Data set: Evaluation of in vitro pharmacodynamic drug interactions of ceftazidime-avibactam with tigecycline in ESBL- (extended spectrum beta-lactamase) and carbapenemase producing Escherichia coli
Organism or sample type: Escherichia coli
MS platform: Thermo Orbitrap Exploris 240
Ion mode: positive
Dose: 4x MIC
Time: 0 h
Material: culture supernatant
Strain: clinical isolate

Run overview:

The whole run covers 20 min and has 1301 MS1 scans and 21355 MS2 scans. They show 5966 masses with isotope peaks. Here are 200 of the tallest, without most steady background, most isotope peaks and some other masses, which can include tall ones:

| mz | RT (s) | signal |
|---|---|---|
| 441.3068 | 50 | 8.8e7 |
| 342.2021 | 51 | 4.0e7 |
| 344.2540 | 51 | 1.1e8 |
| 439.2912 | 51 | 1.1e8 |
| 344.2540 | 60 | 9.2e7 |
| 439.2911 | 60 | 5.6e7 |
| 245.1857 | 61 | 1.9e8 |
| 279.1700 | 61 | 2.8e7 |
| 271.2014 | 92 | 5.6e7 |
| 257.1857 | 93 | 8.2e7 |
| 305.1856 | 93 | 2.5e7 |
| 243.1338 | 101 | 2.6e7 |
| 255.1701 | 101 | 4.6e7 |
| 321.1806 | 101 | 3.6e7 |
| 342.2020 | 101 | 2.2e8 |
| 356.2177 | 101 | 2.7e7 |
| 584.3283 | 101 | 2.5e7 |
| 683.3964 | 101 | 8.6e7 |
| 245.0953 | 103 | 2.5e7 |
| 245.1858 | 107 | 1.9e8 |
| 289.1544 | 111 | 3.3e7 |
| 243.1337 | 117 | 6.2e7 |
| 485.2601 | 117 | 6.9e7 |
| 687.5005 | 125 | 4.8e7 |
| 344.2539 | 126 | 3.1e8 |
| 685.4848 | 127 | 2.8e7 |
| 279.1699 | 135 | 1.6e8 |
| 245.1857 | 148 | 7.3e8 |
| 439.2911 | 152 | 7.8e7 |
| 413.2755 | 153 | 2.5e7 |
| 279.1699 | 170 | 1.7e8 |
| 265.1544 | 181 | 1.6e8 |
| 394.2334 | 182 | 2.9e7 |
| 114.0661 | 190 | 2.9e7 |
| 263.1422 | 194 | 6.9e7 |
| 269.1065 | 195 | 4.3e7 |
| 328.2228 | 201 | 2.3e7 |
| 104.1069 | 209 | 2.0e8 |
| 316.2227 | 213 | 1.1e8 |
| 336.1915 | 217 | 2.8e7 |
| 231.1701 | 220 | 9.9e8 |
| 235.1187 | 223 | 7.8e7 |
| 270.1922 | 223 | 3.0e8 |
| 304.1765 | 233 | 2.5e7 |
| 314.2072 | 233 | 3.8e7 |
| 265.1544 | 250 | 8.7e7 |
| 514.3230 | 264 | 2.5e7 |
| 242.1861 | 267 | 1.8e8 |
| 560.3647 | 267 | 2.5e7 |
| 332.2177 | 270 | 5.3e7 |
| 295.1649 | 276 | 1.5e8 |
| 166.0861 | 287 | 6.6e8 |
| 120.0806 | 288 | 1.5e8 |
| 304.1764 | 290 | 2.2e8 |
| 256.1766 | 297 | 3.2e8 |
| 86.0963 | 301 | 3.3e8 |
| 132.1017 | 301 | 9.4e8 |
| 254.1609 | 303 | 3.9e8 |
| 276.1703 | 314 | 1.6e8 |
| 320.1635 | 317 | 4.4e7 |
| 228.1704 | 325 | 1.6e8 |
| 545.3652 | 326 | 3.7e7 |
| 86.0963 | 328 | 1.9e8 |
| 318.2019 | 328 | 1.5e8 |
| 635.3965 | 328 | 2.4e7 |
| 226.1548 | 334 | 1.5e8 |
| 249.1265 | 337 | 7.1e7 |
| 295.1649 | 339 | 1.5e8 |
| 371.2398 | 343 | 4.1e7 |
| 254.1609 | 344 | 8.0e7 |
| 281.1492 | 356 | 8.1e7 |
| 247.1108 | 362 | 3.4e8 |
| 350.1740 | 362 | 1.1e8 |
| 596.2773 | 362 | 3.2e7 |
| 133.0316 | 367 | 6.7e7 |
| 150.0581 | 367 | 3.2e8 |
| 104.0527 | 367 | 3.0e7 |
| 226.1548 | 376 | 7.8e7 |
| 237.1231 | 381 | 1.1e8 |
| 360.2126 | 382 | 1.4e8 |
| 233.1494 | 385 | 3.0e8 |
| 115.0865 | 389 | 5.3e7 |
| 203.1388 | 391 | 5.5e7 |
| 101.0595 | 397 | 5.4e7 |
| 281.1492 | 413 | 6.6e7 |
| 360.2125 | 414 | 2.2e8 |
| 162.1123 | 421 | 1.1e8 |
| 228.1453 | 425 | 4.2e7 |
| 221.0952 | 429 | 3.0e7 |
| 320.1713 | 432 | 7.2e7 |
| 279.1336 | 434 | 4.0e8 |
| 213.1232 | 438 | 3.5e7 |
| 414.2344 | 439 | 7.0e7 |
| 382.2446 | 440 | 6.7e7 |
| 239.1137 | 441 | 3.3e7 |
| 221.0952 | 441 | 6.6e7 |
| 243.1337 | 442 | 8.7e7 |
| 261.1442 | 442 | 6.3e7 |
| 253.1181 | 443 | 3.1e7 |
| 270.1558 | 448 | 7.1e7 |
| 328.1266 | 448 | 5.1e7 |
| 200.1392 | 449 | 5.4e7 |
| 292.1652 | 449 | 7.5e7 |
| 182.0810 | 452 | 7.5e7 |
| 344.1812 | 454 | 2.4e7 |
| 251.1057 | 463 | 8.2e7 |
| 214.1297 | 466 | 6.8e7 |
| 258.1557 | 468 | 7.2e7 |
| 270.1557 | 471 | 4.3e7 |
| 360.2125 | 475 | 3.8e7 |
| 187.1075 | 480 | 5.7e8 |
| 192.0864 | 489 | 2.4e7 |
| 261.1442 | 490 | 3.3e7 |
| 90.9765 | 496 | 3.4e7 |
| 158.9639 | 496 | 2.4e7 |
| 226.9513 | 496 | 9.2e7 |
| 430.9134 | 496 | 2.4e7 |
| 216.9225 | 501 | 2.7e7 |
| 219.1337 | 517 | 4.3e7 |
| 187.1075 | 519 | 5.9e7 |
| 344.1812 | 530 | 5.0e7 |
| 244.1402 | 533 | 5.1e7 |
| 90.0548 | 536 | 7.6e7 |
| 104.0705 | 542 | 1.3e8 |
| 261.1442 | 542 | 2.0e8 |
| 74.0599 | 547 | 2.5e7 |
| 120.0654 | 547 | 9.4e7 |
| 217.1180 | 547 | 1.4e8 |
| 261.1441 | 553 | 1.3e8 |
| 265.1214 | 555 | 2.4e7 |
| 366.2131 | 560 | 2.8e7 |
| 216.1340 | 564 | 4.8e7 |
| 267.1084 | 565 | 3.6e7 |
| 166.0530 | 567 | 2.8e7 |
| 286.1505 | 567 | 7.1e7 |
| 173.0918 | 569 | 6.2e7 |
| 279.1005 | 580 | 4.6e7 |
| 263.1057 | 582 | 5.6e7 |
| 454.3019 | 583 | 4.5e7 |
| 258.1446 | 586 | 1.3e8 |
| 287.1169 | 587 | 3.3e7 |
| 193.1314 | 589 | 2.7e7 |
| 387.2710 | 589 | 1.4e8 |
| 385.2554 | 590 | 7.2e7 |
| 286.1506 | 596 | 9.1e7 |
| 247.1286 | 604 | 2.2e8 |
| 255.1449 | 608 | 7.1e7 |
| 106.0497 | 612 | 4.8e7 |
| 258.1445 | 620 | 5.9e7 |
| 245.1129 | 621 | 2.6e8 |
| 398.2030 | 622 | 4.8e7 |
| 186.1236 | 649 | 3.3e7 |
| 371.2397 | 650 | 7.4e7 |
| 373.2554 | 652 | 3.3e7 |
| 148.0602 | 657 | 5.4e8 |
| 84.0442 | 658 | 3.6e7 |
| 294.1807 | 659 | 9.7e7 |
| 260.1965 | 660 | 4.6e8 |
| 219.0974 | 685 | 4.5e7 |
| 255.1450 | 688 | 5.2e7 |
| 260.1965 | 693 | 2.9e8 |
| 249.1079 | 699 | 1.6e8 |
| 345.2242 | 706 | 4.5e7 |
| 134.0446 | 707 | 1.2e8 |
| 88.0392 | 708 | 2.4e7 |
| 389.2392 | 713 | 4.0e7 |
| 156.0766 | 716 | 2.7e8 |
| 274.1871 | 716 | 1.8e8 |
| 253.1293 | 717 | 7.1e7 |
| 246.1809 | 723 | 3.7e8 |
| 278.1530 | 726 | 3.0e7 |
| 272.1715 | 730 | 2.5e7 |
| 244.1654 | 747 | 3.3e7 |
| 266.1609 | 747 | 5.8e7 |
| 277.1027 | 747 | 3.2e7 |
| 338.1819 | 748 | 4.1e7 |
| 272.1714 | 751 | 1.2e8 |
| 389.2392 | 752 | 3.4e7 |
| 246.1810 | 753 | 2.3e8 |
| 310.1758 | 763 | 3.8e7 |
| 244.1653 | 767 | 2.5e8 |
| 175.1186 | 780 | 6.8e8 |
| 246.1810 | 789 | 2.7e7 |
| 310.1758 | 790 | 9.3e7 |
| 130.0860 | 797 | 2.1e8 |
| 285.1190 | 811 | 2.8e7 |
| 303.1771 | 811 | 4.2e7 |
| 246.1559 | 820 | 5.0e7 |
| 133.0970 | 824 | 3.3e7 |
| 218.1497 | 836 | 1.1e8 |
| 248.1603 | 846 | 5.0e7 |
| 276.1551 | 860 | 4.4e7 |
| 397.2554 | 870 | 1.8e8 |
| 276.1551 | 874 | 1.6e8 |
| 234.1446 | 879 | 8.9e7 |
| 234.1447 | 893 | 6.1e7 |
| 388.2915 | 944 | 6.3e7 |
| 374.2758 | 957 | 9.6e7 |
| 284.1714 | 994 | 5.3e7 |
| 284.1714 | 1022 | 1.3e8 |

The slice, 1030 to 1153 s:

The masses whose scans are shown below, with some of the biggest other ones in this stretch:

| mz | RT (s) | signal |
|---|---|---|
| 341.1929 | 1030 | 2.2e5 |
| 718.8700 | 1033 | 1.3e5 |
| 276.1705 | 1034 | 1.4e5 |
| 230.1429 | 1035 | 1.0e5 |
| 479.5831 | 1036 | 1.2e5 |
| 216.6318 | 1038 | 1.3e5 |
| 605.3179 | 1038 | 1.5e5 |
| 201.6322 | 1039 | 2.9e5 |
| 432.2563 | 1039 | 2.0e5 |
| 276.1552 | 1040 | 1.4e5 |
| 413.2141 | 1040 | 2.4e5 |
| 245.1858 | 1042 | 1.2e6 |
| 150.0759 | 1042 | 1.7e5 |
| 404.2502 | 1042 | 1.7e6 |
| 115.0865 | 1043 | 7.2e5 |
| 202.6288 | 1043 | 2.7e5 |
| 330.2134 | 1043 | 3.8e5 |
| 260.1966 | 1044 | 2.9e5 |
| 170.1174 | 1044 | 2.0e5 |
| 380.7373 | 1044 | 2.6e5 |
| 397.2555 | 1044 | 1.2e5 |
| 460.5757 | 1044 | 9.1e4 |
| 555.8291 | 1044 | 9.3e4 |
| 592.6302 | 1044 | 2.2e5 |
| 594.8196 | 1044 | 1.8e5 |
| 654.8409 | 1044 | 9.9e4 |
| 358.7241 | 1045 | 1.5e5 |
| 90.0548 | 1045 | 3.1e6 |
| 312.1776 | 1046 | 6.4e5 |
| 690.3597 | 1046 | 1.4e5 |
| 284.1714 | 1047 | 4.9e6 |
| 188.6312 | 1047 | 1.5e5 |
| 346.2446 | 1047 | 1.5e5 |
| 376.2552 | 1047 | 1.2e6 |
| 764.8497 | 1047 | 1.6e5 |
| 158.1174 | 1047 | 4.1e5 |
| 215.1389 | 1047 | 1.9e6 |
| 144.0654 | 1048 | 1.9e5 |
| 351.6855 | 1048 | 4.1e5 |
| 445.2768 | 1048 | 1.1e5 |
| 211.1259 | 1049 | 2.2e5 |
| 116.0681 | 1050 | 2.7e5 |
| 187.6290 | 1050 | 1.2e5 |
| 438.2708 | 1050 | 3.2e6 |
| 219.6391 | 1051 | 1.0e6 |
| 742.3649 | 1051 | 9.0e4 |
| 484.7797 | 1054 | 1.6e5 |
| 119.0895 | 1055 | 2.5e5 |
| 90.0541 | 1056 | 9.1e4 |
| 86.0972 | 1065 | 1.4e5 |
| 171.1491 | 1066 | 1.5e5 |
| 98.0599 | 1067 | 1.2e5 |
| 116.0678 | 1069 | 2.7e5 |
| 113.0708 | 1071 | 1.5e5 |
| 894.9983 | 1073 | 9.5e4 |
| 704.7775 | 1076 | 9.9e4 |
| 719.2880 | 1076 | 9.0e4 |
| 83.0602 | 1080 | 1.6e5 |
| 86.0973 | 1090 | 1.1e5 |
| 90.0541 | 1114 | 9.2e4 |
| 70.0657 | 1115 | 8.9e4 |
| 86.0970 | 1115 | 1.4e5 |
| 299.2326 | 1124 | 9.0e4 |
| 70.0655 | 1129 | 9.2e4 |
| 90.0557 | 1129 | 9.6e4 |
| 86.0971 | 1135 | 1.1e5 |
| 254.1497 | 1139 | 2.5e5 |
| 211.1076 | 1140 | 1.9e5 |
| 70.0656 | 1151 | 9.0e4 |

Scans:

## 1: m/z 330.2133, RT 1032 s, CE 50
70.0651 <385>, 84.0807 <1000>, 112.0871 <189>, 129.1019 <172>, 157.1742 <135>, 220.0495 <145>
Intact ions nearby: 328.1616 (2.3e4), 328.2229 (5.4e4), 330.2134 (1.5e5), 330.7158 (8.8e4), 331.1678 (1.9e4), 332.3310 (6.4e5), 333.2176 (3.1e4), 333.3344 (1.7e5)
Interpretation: Likely formula C14H27N5O4 ([M+H]+, ion C14H28N5O4+).
Peak formulas, by exact mass:
  129.1019 = C6H13N2O+
  112.0871 = C5H10N3+
  84.0807 = C5H10N+
  70.0651 = C4H8N+

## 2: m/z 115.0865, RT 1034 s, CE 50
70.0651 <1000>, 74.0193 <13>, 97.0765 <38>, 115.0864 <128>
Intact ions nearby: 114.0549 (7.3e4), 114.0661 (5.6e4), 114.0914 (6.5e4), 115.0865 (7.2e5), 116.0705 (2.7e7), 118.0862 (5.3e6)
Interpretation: Ion formula C5H11N2O+; adduct and structure open. Likely class: Carboxylic acids and derivatives.
Peak formulas, by exact mass:
  115.0864 = C5H11N2O+ precursor
  70.0651 = C4H8N+

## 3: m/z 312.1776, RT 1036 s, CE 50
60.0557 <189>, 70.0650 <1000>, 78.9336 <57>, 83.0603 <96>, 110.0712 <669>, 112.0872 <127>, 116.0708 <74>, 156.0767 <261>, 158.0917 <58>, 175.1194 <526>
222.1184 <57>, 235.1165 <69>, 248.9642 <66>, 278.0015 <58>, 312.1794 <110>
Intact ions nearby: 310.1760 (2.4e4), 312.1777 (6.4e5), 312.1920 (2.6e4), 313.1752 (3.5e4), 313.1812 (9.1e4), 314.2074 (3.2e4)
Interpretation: [M+H]+ of C12H21N7O3; a weak lead is arginylhistidine, N=C(N)NCCCC(N)C(=O)NC(Cc1cnc[nH]1)C(=O)O or something close to it. Likely class: Carboxylic acids and derivatives.
Ranked candidates for C12H21N7O3 [M+H]+:
  arginylhistidine, N=C(N)NCCCC(N)C(=O)NC(Cc1cnc[nH]1)C(=O)O (32%)
  histidylarginine, NC(N)=NCCCC(NC(=O)C(N)Cc1cnc[nH]1)C(=O)O (5%)
  other (63%)
Peak formulas, by exact mass:
  312.1794 = C12H22N7O3+ precursor
  175.1194 = C6H15N4O2+
  158.0917 = C6H12N3O2+
  156.0767 = C6H10N3O2+
  116.0708 = C5H10NO2+
  112.0872 = C5H10N3+
  110.0712 = C5H8N3+
  83.0603 = C4H7N2+
  70.0650 = C4H8N+

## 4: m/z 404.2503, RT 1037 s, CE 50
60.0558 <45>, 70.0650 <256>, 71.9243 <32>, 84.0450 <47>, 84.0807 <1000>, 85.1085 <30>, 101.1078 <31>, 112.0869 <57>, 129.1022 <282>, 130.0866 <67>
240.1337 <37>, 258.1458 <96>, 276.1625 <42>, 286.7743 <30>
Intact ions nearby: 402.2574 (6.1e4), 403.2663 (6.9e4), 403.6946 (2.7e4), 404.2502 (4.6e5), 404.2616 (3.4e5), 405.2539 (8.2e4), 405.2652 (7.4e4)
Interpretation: [M+H]+ of C17H33N5O6; a weak lead is lysylglutamyllysine, NCCCCC(N)C(=O)NC(CCC(=O)O)C(=O)NC(CCCCN)C(=O)O or something close to it. Likely class: Polypeptides.
Peak formulas, by exact mass:
  130.0866 = C6H12NO2+
  129.1022 = C6H13N2O+
  112.0869 = C5H10N3+
  84.0807 = C5H10N+
  84.0450 = C4H6NO+
  70.0650 = C4H8N+

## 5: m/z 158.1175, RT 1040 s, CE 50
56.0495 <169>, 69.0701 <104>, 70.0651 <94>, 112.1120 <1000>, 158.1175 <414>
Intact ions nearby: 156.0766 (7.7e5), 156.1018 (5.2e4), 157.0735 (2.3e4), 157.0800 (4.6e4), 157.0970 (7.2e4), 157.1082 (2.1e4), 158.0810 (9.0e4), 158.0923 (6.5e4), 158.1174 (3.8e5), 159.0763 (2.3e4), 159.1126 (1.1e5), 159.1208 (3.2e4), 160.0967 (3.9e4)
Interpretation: Likely formula C8H15NO2 ([M+H]+, ion C8H16NO2+). Likely class: Carboxylic acids and derivatives.
Ranked candidates for C8H15NO2 [M+H]+:
  azocane-2-carboxylic acid, O=C(O)C1CCCCCCN1 (10%)
  2-piperidin-1-ylpropanoic acid, CC(C(=O)O)N1CCCCC1 (4%)
  other (86%)
Peak formulas, by exact mass:
  158.1175 = C8H16NO2+ precursor
  112.1120 = C7H14N+
  70.0651 = C4H8N+
  69.0701 = C5H9+
  56.0495 = C3H6N+

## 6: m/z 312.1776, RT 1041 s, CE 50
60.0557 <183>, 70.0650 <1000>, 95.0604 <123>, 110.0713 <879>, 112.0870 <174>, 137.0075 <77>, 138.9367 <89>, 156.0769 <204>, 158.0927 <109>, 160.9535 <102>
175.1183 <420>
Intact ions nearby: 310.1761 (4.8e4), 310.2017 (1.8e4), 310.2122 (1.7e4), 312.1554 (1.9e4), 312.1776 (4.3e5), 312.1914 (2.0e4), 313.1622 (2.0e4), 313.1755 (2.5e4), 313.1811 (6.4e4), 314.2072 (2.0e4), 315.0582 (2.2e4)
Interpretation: [M+H]+ of C12H21N7O3; a weak lead is arginylhistidine, N=C(N)NCCCC(N)C(=O)NC(Cc1cnc[nH]1)C(=O)O or something close to it. Likely class: Carboxylic acids and derivatives.
Ranked candidates for C12H21N7O3 [M+H]+:
  arginylhistidine, N=C(N)NCCCC(N)C(=O)NC(Cc1cnc[nH]1)C(=O)O (32%)
  histidylarginine, NC(N)=NCCCC(NC(=O)C(N)Cc1cnc[nH]1)C(=O)O (5%)
  other (63%)
Peak formulas, by exact mass:
  175.1183 = C6H15N4O2+
  158.0927 = C6H12N3O2+
  156.0769 = C6H10N3O2+
  112.0870 = C5H10N3+
  110.0713 = C5H8N3+
  95.0604 = C5H7N2+
  70.0650 = C4H8N+

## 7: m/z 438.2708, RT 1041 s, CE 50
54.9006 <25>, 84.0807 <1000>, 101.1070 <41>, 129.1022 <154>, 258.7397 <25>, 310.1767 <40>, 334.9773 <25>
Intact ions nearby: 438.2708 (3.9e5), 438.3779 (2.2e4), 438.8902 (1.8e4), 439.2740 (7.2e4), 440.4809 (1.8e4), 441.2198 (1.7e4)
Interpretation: Likely formula C21H35N5O5 ([M+H]+, ion C21H36N5O5+).
Ranked candidates for C21H35N5O5 [M+H]+:
  Lysyl-tyrosyl-lysine acetate, NCCCCC(N)C(=O)NC(Cc1ccc(O)cc1)C(=O)NC(CCCCN)C(=O)O (28%)
  Lys-Lys-Tyr, NCCCCC(N)C(=O)NC(CCCCN)C(=O)NC(Cc1ccc(O)cc1)C(=O)O (24%)
  other (48%)
Peak formulas, by exact mass:
  129.1022 = C6H13N2O+
  101.1070 = C5H13N2+
  84.0807 = C5H10N+

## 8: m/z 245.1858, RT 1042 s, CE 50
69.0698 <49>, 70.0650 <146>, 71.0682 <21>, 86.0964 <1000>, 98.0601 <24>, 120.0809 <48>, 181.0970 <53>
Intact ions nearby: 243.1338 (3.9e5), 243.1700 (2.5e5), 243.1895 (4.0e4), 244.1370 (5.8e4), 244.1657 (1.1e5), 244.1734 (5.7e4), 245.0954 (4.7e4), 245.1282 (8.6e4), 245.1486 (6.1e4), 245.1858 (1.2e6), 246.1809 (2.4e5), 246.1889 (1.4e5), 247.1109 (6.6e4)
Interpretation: [M+H]+ of C12H24N2O3; a weak lead is H-Leu-Ile-OH, CCC(C)C(NC(=O)C(N)CC(C)C)C(=O)O or something close to it. Likely class: Carboxylic acids and derivatives.
Peak formulas, by exact mass:
  120.0809 = C8H10N+
  86.0964 = C5H12N+
  70.0650 = C4H8N+
  69.0698 = C5H9+

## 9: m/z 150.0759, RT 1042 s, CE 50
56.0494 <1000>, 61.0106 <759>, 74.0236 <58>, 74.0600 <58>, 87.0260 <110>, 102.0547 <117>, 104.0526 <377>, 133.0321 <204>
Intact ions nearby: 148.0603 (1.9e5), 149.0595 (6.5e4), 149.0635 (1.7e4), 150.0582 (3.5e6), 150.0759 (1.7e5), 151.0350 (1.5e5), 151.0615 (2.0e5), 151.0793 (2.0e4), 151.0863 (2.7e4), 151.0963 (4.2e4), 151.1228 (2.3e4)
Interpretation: Likely formula C5H11NO4 ([M+H]+, ion C5H12NO4+). Much of the strong signal is not assigned to this ion. The spectrum may be mixed.

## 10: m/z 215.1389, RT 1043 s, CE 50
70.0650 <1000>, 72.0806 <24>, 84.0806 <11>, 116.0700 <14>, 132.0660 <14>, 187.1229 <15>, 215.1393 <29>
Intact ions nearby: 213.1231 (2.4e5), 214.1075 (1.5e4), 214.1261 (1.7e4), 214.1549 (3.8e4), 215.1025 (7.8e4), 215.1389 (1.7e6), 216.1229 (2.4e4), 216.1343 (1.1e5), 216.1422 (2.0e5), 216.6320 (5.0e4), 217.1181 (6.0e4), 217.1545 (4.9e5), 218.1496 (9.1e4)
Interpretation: [M+H]+ of C10H18N2O3; probably H-Pro-Val-OH, CC(C)C(NC(=O)C1CCCN1)C(=O)O or a near isomer. Likely class: Carboxylic acids and derivatives.
Peak formulas, by exact mass:
  215.1393 = C10H19N2O3+ precursor
  70.0650 = C4H8N+

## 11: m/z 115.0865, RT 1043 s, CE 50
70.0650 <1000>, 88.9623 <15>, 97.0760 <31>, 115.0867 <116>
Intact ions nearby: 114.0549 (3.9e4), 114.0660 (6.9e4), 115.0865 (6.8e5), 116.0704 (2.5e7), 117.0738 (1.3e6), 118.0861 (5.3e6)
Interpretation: Ion formula C5H11N2O+; adduct and structure open. Likely class: Carboxylic acids and derivatives.
Peak formulas, by exact mass:
  115.0867 = C5H11N2O+ precursor
  70.0650 = C4H8N+

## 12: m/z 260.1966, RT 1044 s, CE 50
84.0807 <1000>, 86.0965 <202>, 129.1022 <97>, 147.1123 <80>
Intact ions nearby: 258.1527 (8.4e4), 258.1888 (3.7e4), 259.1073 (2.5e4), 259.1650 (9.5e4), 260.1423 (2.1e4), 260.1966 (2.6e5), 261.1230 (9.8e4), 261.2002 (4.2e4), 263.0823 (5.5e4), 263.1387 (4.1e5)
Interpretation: [M+H]+ of C12H25N3O3; a weak lead is H-Lys-Leu-OH, CC(C)CC(NC(=O)C(N)CCCCN)C(=O)O or something close to it. Likely class: Carboxylic acids and derivatives.
Peak formulas, by exact mass:
  147.1123 = C6H15N2O2+
  129.1022 = C6H13N2O+
  86.0965 = C5H12N+
  84.0807 = C5H10N+

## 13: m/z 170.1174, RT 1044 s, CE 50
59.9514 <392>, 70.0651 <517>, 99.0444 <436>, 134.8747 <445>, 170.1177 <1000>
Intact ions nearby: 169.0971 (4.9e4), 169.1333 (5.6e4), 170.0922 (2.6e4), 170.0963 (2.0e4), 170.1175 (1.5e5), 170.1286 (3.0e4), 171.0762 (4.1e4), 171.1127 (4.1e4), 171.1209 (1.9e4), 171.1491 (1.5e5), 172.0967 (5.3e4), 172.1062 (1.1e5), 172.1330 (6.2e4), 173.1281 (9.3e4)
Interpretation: Likely formula C9H15NO2 ([M+H]+, ion C9H16NO2+).
Ranked candidates for C9H15NO2 [M+H]+:
  4-(but-3-en-2-ylamino)-3-methylbut-2-enoic acid, C=CC(C)NCC(C)=CC(=O)O (10%)
  other (90%)
Peak formulas, by exact mass:
  170.1177 = C9H16NO2+ precursor
  99.0444 = C5H7O2+
  70.0651 = C4H8N+

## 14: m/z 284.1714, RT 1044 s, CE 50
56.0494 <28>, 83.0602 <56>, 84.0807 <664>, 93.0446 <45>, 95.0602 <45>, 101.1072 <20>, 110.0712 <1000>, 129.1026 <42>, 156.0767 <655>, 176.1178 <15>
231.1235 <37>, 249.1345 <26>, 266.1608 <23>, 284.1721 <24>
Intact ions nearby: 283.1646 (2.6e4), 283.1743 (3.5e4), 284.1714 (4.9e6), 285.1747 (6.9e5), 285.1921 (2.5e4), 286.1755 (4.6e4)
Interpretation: [M+H]+ of C12H21N5O3; probably lysylhistidine, NCCCCC(N)C(=O)NC(Cc1cnc[nH]1)C(=O)O or a near isomer. Likely class: Carboxylic acids and derivatives.
Peak formulas, by exact mass:
  284.1721 = C12H22N5O3+ precursor
  156.0767 = C6H10N3O2+
  129.1026 = C6H13N2O+
  110.0712 = C5H8N3+
  95.0602 = C5H7N2+
  93.0446 = C5H5N2+
  84.0807 = C5H10N+
  83.0602 = C4H7N2+

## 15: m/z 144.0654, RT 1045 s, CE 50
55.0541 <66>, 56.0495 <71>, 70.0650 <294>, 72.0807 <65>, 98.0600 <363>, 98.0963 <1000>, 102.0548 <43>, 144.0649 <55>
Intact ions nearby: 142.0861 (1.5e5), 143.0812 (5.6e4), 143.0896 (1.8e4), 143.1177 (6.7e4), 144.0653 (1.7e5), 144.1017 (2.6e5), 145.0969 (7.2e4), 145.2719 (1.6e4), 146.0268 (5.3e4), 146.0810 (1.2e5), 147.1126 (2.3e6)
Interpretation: Likely formula C6H9NO3 ([M+H]+, ion C6H10NO3+). Much of the strong signal is not assigned to this ion. The spectrum may be mixed.

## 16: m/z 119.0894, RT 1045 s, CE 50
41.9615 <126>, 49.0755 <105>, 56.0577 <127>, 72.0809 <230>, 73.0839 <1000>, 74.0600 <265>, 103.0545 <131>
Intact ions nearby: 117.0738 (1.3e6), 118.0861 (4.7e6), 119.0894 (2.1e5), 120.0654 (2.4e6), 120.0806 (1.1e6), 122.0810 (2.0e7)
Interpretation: Neutral losses: CH2O2 to 73.0839.

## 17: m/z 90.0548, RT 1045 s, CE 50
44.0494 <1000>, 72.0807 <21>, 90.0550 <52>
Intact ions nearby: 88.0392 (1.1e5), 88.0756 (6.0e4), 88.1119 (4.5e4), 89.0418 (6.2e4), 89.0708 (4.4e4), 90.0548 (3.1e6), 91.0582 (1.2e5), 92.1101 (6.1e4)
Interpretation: [M+H]+ of C3H7NO2; best candidate, uncertain: Alanine, CC(N)C(=O)O. Likely class: Carboxylic acids and derivatives.
Ranked candidates for C3H7NO2 [M+H]+:
  Alanine, CC(N)C(=O)O (51%)
  Sarcosine, CNCC(=O)O (13%)
  other (36%)
Peak formulas, by exact mass:
  90.0550 = C3H8NO2+ precursor
  44.0494 = C2H6N+

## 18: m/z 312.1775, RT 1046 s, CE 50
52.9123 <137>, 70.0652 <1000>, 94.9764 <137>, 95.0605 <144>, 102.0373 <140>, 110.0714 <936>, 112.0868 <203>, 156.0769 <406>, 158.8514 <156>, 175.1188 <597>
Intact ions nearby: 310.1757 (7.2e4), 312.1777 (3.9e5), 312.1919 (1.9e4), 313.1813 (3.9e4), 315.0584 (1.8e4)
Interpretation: [M+H]+ of C12H21N7O3; a weak lead is arginylhistidine, N=C(N)NCCCC(N)C(=O)NC(Cc1cnc[nH]1)C(=O)O or something close to it. Likely class: Carboxylic acids and derivatives.
Ranked candidates for C12H21N7O3 [M+H]+:
  arginylhistidine, N=C(N)NCCCC(N)C(=O)NC(Cc1cnc[nH]1)C(=O)O (32%)
  histidylarginine, NC(N)=NCCCC(NC(=O)C(N)Cc1cnc[nH]1)C(=O)O (5%)
  other (63%)
Peak formulas, by exact mass:
  175.1188 = C6H15N4O2+
  156.0769 = C6H10N3O2+
  112.0868 = C5H10N3+
  110.0714 = C5H8N3+
  95.0605 = C5H7N2+
  70.0652 = C4H8N+

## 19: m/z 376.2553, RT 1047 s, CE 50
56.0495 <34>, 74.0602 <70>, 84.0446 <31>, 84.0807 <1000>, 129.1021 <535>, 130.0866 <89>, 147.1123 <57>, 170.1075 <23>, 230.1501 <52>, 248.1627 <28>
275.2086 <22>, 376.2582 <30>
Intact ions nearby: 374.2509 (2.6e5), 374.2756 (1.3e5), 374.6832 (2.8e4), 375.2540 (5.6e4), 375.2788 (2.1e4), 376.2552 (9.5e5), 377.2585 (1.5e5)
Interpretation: Likely formula C16H33N5O5 ([M+H]+, ion C16H34N5O5+). Likely class: Polypeptides.
Ranked candidates for C16H33N5O5 [M+H]+:
  lysylthreonyllysine, CC(O)C(NC(=O)C(N)CCCCN)C(=O)NC(CCCCN)C(=O)O (21%)
  threonyllysyllysine, CC(O)C(N)C(=O)NC(CCCCN)C(=O)NC(CCCCN)C(=O)O (6%)
  other (73%)
Peak formulas, by exact mass:
  376.2582 = C16H34N5O5+ precursor
  230.1501 = C10H20N3O3+
  147.1123 = C6H15N2O2+
  130.0866 = C6H12NO2+
  129.1021 = C6H13N2O+
  84.0807 = C5H10N+
  74.0602 = C3H8NO+

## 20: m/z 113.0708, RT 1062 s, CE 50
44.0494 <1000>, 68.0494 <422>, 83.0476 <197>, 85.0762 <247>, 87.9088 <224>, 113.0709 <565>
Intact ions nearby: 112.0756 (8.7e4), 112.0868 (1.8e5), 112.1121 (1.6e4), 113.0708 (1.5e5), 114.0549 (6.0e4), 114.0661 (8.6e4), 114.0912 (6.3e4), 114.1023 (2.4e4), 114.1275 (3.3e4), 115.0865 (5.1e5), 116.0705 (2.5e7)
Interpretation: Ion formula C5H9N2O+; adduct and structure open.
Ranked candidates for C5H8N2O [M+H]+:
  N-[(Z)-but-2-enimidoyl]formamide, CC=CC(=N)NC=O (15%)
  other (85%)
Peak formulas, by exact mass:
  113.0709 = C5H9N2O+ precursor
  85.0762 = C4H9N2+
  68.0494 = C4H6N+
  44.0494 = C2H6N+

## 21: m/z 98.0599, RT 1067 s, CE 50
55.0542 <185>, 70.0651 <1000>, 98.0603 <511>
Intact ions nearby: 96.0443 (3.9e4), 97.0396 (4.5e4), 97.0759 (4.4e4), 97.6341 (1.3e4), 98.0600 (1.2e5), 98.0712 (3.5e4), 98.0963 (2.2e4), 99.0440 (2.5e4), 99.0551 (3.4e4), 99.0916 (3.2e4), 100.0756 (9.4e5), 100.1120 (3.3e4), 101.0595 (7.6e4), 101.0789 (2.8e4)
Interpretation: Ion formula C5H8NO+; adduct and structure open.
Ranked candidates for C5H9NO2 [M+H-H2O]+:
  Proline, O=C(O)C1CCCN1 (18%)
  other (82%)
Peak formulas, by exact mass:
  98.0603 = C5H8NO+ precursor
  70.0651 = C4H8N+
  55.0542 = C4H7+

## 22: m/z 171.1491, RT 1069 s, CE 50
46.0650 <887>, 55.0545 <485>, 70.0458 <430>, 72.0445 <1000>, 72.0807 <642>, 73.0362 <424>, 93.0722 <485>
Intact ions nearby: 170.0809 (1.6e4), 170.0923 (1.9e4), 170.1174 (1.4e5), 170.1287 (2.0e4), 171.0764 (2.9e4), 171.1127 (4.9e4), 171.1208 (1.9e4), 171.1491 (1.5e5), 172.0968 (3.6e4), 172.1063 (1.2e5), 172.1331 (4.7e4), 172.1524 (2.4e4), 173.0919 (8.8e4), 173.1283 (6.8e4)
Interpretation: Ion formula C9H19N2O+; adduct and structure open.
Ranked candidates for C9H18N2O [M+H]+:
  CC(C)C(N)C(=O)N1CCCC1 (26%)
  other (74%)
Peak formulas, by exact mass:
  72.0807 = C4H10N+
  72.0445 = C3H6NO+
  55.0545 = C4H7+
  46.0650 = C2H8N+

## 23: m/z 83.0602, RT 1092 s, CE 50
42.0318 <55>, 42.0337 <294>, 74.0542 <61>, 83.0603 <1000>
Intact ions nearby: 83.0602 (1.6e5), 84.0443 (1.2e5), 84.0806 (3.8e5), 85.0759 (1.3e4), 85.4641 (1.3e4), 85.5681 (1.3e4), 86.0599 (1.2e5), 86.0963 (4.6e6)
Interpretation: Ion formula C4H7N2+; adduct and structure open.
Peak formulas, by exact mass:
  83.0603 = C4H7N2+ precursor
  42.0337 = C2H4N+

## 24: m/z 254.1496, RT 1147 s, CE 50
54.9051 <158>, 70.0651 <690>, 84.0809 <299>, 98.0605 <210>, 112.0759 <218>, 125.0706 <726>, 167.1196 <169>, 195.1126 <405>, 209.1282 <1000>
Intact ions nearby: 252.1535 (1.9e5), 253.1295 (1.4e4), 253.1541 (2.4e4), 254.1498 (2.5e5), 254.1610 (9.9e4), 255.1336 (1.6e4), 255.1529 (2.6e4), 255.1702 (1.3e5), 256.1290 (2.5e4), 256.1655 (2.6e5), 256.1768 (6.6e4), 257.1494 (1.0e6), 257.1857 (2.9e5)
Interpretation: Ion formula C12H20N3O3+; adduct and structure open. Likely class: Carboxylic acids and derivatives.
Peak formulas, by exact mass:
  209.1282 = C11H17N2O2+
  195.1126 = C10H15N2O2+
  125.0706 = C6H9N2O+
  112.0759 = C6H10NO+
  98.0605 = C5H8NO+
  84.0809 = C5H10N+
  70.0651 = C4H8N+

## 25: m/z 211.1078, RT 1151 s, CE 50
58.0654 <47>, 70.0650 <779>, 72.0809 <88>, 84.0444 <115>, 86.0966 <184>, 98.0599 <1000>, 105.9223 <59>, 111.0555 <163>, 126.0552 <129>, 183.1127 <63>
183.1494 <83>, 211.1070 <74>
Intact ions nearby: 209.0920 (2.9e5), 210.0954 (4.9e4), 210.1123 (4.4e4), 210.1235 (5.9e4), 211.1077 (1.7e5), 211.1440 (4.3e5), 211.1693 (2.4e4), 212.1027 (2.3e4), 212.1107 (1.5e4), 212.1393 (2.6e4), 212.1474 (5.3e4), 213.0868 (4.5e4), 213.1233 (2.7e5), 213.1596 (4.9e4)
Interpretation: Ion formula C10H15N2O3+; adduct and structure open.
Ranked candidates for C10H14N2O3 [M+H]+:
  Cyclic-Pro-hyp, O=C1C2CC(O)CN2C(=O)C2CCCN12 (10%)
  other (90%)
Peak formulas, by exact mass:
  211.1070 = C10H15N2O3+ precursor
  183.1127 = C9H15N2O2+
  126.0552 = C6H8NO2+
  111.0555 = C5H7N2O+
  98.0599 = C5H8NO+
  86.0966 = C5H12N+
  84.0444 = C4H6NO+
  72.0809 = C4H10N+
  70.0650 = C4H8N+
  58.0654 = C3H8N+

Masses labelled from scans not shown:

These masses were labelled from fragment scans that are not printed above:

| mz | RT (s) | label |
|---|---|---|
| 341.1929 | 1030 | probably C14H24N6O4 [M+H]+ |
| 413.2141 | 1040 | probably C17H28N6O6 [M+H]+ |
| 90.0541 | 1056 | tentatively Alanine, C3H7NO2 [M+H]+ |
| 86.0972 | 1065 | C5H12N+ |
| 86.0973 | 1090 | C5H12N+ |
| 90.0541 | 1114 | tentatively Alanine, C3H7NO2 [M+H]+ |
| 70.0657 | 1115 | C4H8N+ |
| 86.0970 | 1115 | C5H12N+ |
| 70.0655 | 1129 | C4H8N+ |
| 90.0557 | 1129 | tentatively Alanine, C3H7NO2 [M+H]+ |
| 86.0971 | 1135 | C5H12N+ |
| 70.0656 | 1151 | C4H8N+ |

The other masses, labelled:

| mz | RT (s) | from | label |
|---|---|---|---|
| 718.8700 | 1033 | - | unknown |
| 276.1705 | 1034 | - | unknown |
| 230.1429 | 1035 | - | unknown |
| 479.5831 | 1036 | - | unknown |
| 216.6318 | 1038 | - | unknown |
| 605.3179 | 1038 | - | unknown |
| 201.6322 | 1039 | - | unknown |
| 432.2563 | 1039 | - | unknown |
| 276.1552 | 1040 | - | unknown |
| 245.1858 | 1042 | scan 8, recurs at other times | tentatively H-Leu-Ile-OH or an isomer, C12H24N2O3 [M+H]+ (perhaps background, or a peak's tail) |
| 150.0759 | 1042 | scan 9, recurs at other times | probably C5H11NO4 [M+H]+ (the spectrum may be mixed) (perhaps background, or a peak's tail) |
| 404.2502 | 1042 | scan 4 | tentatively lysylglutamyllysine or an isomer, C17H33N5O6 [M+H]+ |
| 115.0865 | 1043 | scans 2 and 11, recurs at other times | C5H11N2O+ (perhaps background, or a peak's tail) |
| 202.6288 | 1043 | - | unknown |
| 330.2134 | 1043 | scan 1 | probably C14H27N5O4 [M+H]+ |
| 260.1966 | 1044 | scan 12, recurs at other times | tentatively H-Lys-Leu-OH or an isomer, C12H25N3O3 [M+H]+ (perhaps background, or a peak's tail) |
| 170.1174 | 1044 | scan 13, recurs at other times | probably C9H15NO2 [M+H]+ (perhaps background, or a peak's tail) |
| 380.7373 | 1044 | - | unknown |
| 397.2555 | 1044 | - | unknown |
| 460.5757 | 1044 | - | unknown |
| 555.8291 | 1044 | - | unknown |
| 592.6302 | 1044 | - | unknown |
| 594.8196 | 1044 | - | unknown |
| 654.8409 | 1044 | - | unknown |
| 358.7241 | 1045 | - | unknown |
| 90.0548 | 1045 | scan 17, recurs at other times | tentatively Alanine, C3H7NO2 [M+H]+ (perhaps background, or a peak's tail) |
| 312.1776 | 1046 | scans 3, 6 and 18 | tentatively arginylhistidine or an isomer, C12H21N7O3 [M+H]+ |
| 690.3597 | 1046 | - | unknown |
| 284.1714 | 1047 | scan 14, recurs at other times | likely lysylhistidine or an isomer, C12H21N5O3 [M+H]+ (perhaps background, or a peak's tail) |
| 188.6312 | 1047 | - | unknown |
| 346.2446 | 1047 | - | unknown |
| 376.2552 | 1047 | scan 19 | probably C16H33N5O5 [M+H]+ |
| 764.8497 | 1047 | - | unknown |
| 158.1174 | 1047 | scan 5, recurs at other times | probably C8H15NO2 [M+H]+ (perhaps background, or a peak's tail) |
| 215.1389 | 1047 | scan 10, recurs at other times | likely H-Pro-Val-OH or an isomer, C10H18N2O3 [M+H]+ (perhaps background, or a peak's tail) |
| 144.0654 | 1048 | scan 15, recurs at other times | probably C6H9NO3 [M+H]+ (the spectrum may be mixed) (perhaps background, or a peak's tail) |
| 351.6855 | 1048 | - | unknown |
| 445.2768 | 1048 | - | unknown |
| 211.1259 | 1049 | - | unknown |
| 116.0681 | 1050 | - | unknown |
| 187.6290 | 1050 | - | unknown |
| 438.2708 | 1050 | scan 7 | probably C21H35N5O5 [M+H]+ |
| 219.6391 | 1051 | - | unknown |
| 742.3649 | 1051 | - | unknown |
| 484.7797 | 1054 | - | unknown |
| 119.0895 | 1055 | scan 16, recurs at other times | unknown (perhaps background, or a peak's tail) |
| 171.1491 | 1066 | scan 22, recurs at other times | C9H19N2O+ (perhaps background, or a peak's tail) |
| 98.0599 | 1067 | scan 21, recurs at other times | C5H8NO+ (perhaps background, or a peak's tail) |
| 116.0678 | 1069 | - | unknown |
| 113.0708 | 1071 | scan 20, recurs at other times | C5H9N2O+ (perhaps background, or a peak's tail) |
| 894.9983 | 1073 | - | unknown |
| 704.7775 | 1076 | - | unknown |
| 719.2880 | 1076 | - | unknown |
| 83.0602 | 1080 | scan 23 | C4H7N2+ |
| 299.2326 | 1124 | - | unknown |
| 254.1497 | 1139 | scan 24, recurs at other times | C12H20N3O3+ (perhaps background, or a peak's tail) |
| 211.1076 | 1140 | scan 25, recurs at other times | C10H15N2O3+ (perhaps background, or a peak's tail) |